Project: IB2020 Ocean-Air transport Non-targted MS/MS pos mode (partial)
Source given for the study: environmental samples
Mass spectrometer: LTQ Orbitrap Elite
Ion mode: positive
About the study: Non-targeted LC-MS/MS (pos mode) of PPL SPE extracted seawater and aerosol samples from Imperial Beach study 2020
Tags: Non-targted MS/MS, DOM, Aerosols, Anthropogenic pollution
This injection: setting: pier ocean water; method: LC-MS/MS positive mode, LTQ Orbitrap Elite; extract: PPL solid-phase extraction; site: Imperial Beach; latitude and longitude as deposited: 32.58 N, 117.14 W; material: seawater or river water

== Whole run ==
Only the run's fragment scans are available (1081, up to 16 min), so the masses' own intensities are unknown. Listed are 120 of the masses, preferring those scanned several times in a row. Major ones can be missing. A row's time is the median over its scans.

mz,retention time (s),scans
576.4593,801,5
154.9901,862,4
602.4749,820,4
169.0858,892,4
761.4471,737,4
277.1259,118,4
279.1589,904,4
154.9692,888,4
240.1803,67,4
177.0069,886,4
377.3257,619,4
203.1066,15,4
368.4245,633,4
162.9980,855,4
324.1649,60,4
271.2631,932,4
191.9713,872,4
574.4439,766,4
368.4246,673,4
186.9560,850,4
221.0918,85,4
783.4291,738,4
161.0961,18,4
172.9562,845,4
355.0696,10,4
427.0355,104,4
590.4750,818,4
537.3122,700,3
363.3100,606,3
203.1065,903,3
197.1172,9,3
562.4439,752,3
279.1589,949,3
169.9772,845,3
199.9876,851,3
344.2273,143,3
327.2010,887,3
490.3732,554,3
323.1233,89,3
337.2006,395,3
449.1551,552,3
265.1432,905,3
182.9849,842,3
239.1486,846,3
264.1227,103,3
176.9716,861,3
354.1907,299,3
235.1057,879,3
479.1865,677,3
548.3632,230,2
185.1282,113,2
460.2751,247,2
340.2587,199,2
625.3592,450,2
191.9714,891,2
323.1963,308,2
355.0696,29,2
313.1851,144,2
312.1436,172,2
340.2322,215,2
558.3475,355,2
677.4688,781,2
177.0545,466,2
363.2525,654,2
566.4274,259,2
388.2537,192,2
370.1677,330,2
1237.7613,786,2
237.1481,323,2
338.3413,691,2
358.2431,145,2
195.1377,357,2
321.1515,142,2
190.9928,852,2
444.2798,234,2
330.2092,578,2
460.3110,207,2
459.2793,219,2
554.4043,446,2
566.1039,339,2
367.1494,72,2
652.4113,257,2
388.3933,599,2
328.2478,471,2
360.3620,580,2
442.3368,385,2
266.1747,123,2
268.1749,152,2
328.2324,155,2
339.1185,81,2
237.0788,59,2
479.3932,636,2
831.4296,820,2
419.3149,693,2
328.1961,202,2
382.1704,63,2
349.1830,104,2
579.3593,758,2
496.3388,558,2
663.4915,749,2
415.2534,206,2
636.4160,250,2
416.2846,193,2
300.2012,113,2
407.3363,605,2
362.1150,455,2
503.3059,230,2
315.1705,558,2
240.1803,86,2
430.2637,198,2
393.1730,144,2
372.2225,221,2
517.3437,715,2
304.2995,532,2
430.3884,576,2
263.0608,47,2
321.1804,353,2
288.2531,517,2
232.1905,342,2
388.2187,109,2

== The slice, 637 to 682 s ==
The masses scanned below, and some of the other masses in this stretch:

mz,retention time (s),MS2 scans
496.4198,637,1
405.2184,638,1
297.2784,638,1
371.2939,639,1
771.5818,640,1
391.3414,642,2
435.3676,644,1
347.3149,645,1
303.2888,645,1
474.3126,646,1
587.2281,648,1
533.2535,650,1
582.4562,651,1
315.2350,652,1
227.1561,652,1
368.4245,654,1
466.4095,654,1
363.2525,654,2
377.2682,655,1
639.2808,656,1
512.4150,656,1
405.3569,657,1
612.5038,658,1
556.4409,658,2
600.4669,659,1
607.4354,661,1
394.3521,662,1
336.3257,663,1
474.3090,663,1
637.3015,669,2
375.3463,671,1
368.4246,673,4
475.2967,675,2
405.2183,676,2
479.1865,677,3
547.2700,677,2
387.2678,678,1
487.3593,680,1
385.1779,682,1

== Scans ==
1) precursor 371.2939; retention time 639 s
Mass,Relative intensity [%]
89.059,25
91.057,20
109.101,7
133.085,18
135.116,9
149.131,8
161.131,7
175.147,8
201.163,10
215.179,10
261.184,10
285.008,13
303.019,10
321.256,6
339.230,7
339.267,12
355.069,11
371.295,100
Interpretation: Mass differences fit CH4O to 339.267. By mass alone: 161.131 C12H17+, 149.131 C11H17+, 135.116 C10H15+, 133.085 C6H13O3+, 109.101 C8H13+, 89.059 C4H9O2+. Commonly read as 133.085 (polyethylene glycol unit), 89.059 (polyethylene glycol unit), though other structures fit.

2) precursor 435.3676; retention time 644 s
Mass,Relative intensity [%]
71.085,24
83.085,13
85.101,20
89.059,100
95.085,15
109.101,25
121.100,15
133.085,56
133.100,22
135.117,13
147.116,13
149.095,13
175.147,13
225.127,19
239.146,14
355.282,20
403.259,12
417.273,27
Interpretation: C24H51O6+; most likely C24H50O6 as [M+H]+. No structure assigned.
Candidates for C24H50O6 [M+H]+, with the chance of each: 0.38 CCCCCCCCCCCCCCOCCOCCOCCOCCOCCO | 0.05 CCCCCCCCCCCCC(OCCOCCOCCOCCO)C(C)(C)O | 0.04 CCCCCCCCCCOCCOCCOCCOCCOCCOCCCC | 0.04 2-[2-(3-hexadecylperoxy-2-methoxypropoxy)ethoxy]ethanol, CCCCCCCCCCCCCCCCOOCC(COCCOCCO)OC | 0.03 CCCCCCCCOCCOCCOCCOCCOCCOCCCCCC | 0.46 not listed
Annotated peaks: 355.282 C21H39O4+ | 175.147 C13H19+ | 149.095 C10H13O+ | 147.116 C11H15+ | 135.117 C10H15+ | 133.100 C10H13+ | 121.100 C9H13+ | 109.101 C8H13+ | 95.085 C7H11+ | 85.101 C6H13+ | 83.085 C6H11+ | 71.085 C5H11+

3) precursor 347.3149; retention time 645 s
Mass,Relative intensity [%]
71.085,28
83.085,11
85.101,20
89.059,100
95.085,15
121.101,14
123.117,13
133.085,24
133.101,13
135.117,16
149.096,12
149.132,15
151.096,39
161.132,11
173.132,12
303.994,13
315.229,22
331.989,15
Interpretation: C20H43O4+; most likely C20H42O4 as [M+H]+. No structure assigned.
Annotated peaks: 161.132 C12H17+ | 151.096 C6H15O4+ | 149.132 C11H17+ | 135.117 C10H15+ | 133.101 C10H13+ | 123.117 C9H15+ | 121.101 C9H13+ | 95.085 C7H11+ | 85.101 C6H13+ | 83.085 C6H11+ | 71.085 C5H11+

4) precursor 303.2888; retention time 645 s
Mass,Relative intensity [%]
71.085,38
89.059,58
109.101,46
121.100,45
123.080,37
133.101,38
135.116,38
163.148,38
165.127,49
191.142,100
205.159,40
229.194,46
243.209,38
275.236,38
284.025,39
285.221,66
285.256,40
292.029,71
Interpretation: Best ion formula, uncertain: C18H39O3+. The call may need more than this one scan.

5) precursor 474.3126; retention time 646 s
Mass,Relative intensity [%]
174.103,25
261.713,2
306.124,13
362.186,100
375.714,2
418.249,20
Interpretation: Best ion formula, uncertain: C28H45NO3P+.
Candidates for C28H44NO3P [M+H]+, with the chance of each: 0.18 CC(C)(C)c1ccc(OP(N)(=O)Oc2ccc(C(C)(C)C)cc2C(C)(C)C)c(C(C)(C)C)c1 (in silico) | 0.82 not listed
Annotated peaks: 418.249 C24H37NO3P+ (C4H8 lost) | 362.186 C20H29NO3P+ | 306.124 C16H21NO3P+

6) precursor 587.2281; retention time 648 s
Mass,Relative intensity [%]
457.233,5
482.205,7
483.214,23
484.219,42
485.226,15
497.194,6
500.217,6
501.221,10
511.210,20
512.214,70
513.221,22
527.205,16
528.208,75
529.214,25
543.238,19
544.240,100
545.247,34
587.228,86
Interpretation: Mass differences fit CO2 to 543.238, C2H4O2 to 527.205.

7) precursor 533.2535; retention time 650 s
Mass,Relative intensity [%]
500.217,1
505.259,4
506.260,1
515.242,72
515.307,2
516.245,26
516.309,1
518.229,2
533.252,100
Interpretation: Best ion formula, uncertain: C33H33N4O3+.
Annotated peaks: 533.252 C33H33N4O3+ precursor | 515.242 C33H31N4O2+ (H2O lost) | 505.259 C32H33N4O2+ (CO lost)

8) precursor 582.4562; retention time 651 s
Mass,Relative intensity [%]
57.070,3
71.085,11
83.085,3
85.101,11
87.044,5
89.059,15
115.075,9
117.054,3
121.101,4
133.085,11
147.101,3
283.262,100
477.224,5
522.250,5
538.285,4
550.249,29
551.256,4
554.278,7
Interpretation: C30H64NO9+; most likely C30H60O9 as [M+NH4]+. No structure assigned. A better scan would help confirm this.
Candidates for C30H60O9 [M+NH4]+, with the chance of each: 0.42 CCCCCCCCCCCCCCCC(=O)OCCOCCOCCOCCOCCOCCOCCO | 0.58 not listed
Annotated peaks: 283.262 C18H35O2+ | 133.085 C6H13O3+ | 115.075 C6H11O2+ | 89.059 C4H9O2+ | 87.044 C4H7O2+ | 85.101 C6H13+ | 71.085 C5H11+

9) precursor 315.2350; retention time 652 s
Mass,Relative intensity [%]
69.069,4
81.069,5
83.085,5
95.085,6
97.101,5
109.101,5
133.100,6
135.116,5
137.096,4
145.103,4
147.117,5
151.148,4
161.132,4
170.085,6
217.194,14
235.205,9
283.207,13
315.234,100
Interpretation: Mass differences fit CH4O to 283.207. Ranked ion formulas (unconfirmed): C18H35O2S+, score 0.84. If C18H35O2S+: peaks explained: 283.207 C17H31OS+, 235.205 C16H27O+, 217.194 C16H25+, 161.132 C12H17+, 151.148 C11H19+, 147.117 C11H15+, 145.103 C8H17S+, 137.096 C9H13O+, 135.116 C10H15+, 133.100 C10H13+, 109.101 C8H13+, 97.101 C7H13+, 95.085 C7H11+, 83.085 C6H11+, 81.069 C6H9+, 69.069 C5H9+.

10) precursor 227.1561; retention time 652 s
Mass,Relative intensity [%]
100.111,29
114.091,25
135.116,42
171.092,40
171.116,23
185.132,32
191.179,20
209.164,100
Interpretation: Mass differences fit HCl to 191.179. By mass alone: 135.116 C10H15+, 100.111 C6H14N+.

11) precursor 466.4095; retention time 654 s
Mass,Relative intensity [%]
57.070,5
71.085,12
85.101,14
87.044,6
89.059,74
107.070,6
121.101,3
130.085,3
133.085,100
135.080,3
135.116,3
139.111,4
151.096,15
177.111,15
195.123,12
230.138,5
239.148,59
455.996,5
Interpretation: C25H56NO6+; most likely C25H52O6 as [M+NH4]+. No structure assigned.
Candidates for C25H52O6 [M+NH4]+, with the chance of each: 0.53 CCCCCCCCCCCCCCCOCCOCCOCCOCCOCCO | 0.47 not listed
Annotated peaks: 239.148 C10H23O6+ | 151.096 C6H15O4+ | 139.111 C9H15O+ | 107.070 C4H11O3+ | 87.044 C4H7O2+ | 85.101 C6H13+ | 71.085 C5H11+ | 57.070 C4H9+

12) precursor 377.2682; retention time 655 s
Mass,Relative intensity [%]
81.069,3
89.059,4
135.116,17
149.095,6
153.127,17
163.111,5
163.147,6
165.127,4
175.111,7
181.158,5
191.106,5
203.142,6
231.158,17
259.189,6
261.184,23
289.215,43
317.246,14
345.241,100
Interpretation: Ion formula C23H37O4+; adduct and structure open.
Annotated peaks: 345.241 C22H33O3+ (CH4O lost) | 317.246 C21H33O2+ (C2H4O2 lost) | 289.215 C19H29O2+ (C4H8O2 lost) | 261.184 C17H25O2+ | 259.189 C14H27O4+ | 231.158 C12H23O4+ | 203.142 C14H19O+ | 191.106 C12H15O2+ | 181.158 C12H21O+ | 175.111 C12H15O+ | 163.147 C12H19+ | 163.111 C11H15O+ | 153.127 C10H17O+ | 149.095 C10H13O+ | 135.116 C10H15+

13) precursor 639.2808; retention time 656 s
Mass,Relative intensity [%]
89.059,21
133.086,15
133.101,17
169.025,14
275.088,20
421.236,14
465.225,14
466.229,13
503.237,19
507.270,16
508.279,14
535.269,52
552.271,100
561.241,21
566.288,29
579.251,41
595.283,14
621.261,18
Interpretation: Best ion formula, uncertain: C36H39N4O7+.
Annotated peaks: 566.288 C34H38N4O4+• | 552.271 C35H38NO5+ (CHN3O2 lost) | 535.269 C33H35N4O3+ | 508.279 C32H36N4O2+• | 503.237 C29H33N3O5+• | 465.225 C28H33O6+ | 133.101 C10H13+

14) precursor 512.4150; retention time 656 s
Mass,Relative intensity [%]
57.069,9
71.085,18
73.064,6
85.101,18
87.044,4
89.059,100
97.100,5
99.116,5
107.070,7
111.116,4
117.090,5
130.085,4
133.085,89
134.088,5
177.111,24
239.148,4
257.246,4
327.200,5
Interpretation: [M+NH4]+ of C26H54O8; a weak lead is Dodecylheptaglycol, CCCCCCCCCCCCOCCOCCOCCOCCOCCOCCOCCO or something close to it.
Annotated peaks: 327.200 C14H31O8+ | 257.246 C16H33O2+ | 239.148 C10H23O6+ | 177.111 C8H17O4+ | 133.085 C6H13O3+ | 117.090 C6H13O2+ | 107.070 C4H11O3+ | 99.116 C7H15+ | 97.100 C7H13+ | 89.059 C4H9O2+ | 85.101 C6H13+ | 73.064 C4H9O+ | 71.085 C5H11+ | 57.069 C4H9+

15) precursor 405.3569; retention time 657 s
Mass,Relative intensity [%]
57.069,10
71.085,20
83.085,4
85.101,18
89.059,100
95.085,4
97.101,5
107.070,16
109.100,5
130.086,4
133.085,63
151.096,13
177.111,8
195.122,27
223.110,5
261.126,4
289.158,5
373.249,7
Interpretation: [M+H]+ of C23H48O5; a weak lead is 2-[2-[2-(2-pentadecoxyethoxy)ethoxy]ethoxy]ethanol, CCCCCCCCCCCCCCCOCCOCCOCCOCCO or something close to it. Class: Organooxygen compounds.
Annotated peaks: 195.122 C8H19O5+ | 151.096 C6H15O4+ | 109.100 C8H13+ | 107.070 C4H11O3+ | 97.101 C7H13+ | 95.085 C7H11+ | 85.101 C6H13+ | 83.085 C6H11+ | 71.085 C5H11+ | 57.069 C4H9+

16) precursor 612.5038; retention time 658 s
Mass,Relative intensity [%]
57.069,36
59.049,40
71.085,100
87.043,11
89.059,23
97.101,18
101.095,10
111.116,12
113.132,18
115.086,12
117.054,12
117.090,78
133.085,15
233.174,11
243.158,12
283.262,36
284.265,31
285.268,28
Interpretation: C32H70NO9+; most likely C32H66O9 as [M+NH4]+. No structure assigned. Class: Organooxygen compounds.
Candidates for C32H66O9 [M+NH4]+, with the chance of each: 0.07 CCCCCCCCCCCCOCC(C)OCC(C)OCC(C)OCC(C)OCCOCCOCCOCCO | 0.05 CCCCCCCCOCC(C)OCC(C)OCC(C)OCC(C)OCC(C)OCC(C)OCC(C)OCC(C)O (in silico) | 0.04 CCCCCCCCCCCCCCCCOCCOCCOCCOCCOCCOCCOCCOCCO | 0.84 not listed
Annotated peaks: 283.262 C18H35O2+ | 243.158 C13H23O4+ | 233.174 C12H25O4+ | 117.090 C6H13O2+ | 117.054 C5H9O3+ | 113.132 C8H17+ | 111.116 C8H15+ | 101.095 C6H13O+ | 97.101 C7H13+ | 87.043 C4H7O2+ | 71.085 C5H11+ | 59.049 C3H7O+ | 57.069 C4H9+

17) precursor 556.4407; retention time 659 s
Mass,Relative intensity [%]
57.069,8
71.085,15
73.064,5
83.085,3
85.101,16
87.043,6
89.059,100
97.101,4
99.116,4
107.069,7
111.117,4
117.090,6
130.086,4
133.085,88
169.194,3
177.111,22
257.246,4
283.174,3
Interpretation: [M+NH4]+ of C28H58O9; a weak lead is Octaethylene glycol monododecyl ether, CCCCCCCCCCCCOCCOCCOCCOCCOCCOCCOCCOCCO or something close to it.
Annotated peaks: 257.246 C16H33O2+ | 177.111 C8H17O4+ | 133.085 C6H13O3+ | 117.090 C6H13O2+ | 107.069 C4H11O3+ | 89.059 C4H9O2+ | 87.043 C4H7O2+ | 85.101 C6H13+ | 73.064 C4H9O+ | 71.085 C5H11+ | 57.069 C4H9+

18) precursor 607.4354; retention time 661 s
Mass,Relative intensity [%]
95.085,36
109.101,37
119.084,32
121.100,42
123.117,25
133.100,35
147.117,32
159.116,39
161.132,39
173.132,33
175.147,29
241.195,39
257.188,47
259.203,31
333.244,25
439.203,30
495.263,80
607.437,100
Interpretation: By mass alone: 173.132 C13H17+, 161.132 C12H17+, 159.116 C12H15+, 147.117 C11H15+, 133.100 C10H13+, 123.117 C9H15+, 121.100 C9H13+, 109.101 C8H13+, 95.085 C7H11+.

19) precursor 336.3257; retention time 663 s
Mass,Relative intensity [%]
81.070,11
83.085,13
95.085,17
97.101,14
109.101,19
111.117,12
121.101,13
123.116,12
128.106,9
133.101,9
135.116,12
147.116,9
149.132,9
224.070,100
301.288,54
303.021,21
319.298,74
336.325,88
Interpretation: Ion formula C22H42NO+; adduct and structure open.
Annotated peaks: 336.325 C22H42NO+ precursor | 319.298 C22H39O+ (NH3 lost) | 301.288 C22H37+ (H2O + NH3 lost) | 149.132 C11H17+ | 147.116 C11H15+ | 135.116 C10H15+ | 133.101 C10H13+ | 128.106 C7H14NO+ | 123.116 C9H15+ | 121.101 C9H13+ | 111.117 C8H15+ | 109.101 C8H13+ | 97.101 C7H13+ | 95.085 C7H11+ | 83.085 C6H11+ | 81.070 C6H9+

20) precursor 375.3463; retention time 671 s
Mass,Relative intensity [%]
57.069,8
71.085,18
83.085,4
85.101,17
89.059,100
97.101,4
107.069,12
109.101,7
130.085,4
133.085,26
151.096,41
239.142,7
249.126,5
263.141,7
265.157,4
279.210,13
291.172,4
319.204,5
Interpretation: [M+H]+ of C22H46O4; a weak lead is 2-[2-(2-hexadecoxyethoxy)ethoxy]ethanol, CCCCCCCCCCCCCCCCOCCOCCOCCO or something close to it. Class: Organooxygen compounds.
Annotated peaks: 151.096 C6H15O4+ | 109.101 C8H13+ | 107.069 C4H11O3+ | 97.101 C7H13+ | 85.101 C6H13+ | 83.085 C6H11+ | 71.085 C5H11+ | 57.069 C4H9+

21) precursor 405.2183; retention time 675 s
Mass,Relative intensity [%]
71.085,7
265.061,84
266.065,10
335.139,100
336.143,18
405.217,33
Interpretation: C23H34O4P+; most likely C23H33O4P as [M+H]+. No structure assigned. Class: Organic phosphoric acids and derivatives.
Candidates for C23H33O4P [M+H]+, with the chance of each: 0.17 CCC(C)(C)c1ccc(OP(=O)(OC)Oc2ccc(C(C)(C)CC)cc2)cc1 (in silico) | 0.83 not listed
Annotated peaks: 405.217 C23H34O4P+ precursor | 335.139 C18H24O4P+ (C5H10 lost) | 265.061 C13H14O4P+ | 71.085 C5H11+

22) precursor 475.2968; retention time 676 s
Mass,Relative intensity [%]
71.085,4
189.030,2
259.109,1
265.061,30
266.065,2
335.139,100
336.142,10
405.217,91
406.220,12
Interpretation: Best ion formula, uncertain: C28H44O4P+.
Annotated peaks: 405.217 C23H34O4P+ (C5H10 lost) | 335.139 C18H24O4P+ | 265.061 C13H14O4P+ | 71.085 C5H11+

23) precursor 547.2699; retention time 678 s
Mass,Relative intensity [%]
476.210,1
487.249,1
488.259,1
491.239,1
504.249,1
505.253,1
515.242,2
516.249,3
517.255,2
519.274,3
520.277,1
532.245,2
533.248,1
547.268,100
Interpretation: Best ion formula, uncertain: C34H35N4O3+.
Candidates for C34H34N4O3 [M+H]+, with the chance of each: 0.45 C=CC1=C(C)C2=NC1=CC1=NC(=CC3=C(C)C4=C(O)C5(OC)C(=O)CCC6C(=C5C4=N3)NC(=C2)C6C)C(CC)=C1C | 0.55 not listed
Annotated peaks: 547.268 C34H35N4O3+ precursor | 532.245 C33H32N4O3+• | 519.274 C33H35N4O2+ (CO lost) | 516.249 C33H32N4O2+• | 515.242 C33H31N4O2+ (CH4O lost) | 476.210 C34H26N3+

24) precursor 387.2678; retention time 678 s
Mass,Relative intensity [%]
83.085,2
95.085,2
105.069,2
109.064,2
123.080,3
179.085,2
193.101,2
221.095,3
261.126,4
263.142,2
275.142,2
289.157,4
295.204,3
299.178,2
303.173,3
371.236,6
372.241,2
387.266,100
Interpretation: Precursor ion composition C28H35O+; no structure assigned.
Annotated peaks: 387.266 C28H35O+ precursor | 371.236 C27H31O+ (CH4 lost) | 303.173 C22H23O+ (C6H12 lost) | 299.178 C23H23+ (C5H12O lost) | 295.204 C21H27O+ (C7H8 lost) | 289.157 C21H21O+ (C7H14 lost) | 275.142 C20H19O+ | 263.142 C19H19O+ | 261.126 C19H17O+ | 221.095 C16H13O+ | 193.101 C15H13+ | 179.085 C14H11+ | 123.080 C8H11O+ | 109.064 C7H9O+ | 105.069 C8H9+ | 95.085 C7H11+ | 83.085 C6H11+

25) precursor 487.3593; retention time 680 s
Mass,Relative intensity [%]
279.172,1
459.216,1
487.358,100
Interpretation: Ion formula C25H52NaO7+; adduct and structure open. This ion alone may not settle the call.

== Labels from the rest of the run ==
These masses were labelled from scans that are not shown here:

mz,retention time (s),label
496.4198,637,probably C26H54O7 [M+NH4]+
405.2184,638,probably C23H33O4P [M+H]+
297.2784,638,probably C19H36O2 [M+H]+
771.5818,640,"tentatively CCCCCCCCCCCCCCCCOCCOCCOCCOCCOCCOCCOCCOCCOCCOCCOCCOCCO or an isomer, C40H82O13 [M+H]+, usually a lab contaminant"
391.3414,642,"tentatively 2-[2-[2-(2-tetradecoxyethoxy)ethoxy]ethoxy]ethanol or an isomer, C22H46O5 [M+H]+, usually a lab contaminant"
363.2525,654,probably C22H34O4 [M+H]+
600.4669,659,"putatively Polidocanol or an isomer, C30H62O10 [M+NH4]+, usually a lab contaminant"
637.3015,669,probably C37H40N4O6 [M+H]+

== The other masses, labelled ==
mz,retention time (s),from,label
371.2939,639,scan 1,unassigned
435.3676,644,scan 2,"probably C24H50O6 [M+H]+, in a PEG-type series, so probably a contaminant"
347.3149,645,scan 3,"probably C20H42O4 [M+H]+, in a PEG-type series, so probably a contaminant"
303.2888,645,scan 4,"tentatively C18H39O3+, in a PEG-type series, so probably a contaminant"
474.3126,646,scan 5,tentatively C28H45NO3P+
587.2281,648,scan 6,unassigned
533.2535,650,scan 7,tentatively C33H33N4O3+
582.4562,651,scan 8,probably C30H60O9 [M+NH4]+
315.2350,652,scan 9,unassigned
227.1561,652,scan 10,unassigned
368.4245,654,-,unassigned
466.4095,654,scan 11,probably C25H52O6 [M+NH4]+
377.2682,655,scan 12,C23H37O4+
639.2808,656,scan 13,tentatively C36H39N4O7+
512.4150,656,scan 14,"tentatively Dodecylheptaglycol or an isomer, C26H54O8 [M+NH4]+, usually a lab contaminant"
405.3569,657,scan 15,"tentatively 2-[2-[2-(2-pentadecoxyethoxy)ethoxy]ethoxy]ethanol or an isomer, C23H48O5 [M+H]+, usually a lab contaminant"
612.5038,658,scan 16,probably C32H66O9 [M+NH4]+
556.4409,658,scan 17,"tentatively Octaethylene glycol monododecyl ether or an isomer, C28H58O9 [M+NH4]+, usually a lab contaminant"
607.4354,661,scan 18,unassigned
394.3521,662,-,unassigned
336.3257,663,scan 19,C22H42NO+
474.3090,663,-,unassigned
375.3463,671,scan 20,"tentatively 2-[2-(2-hexadecoxyethoxy)ethoxy]ethanol or an isomer, C22H46O4 [M+H]+, usually a lab contaminant"
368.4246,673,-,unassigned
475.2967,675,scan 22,tentatively C28H44O4P+
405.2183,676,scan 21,probably C23H33O4P [M+H]+
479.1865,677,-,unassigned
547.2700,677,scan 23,tentatively C34H35N4O3+
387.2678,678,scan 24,C28H35O+
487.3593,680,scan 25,probably C25H52NaO7+
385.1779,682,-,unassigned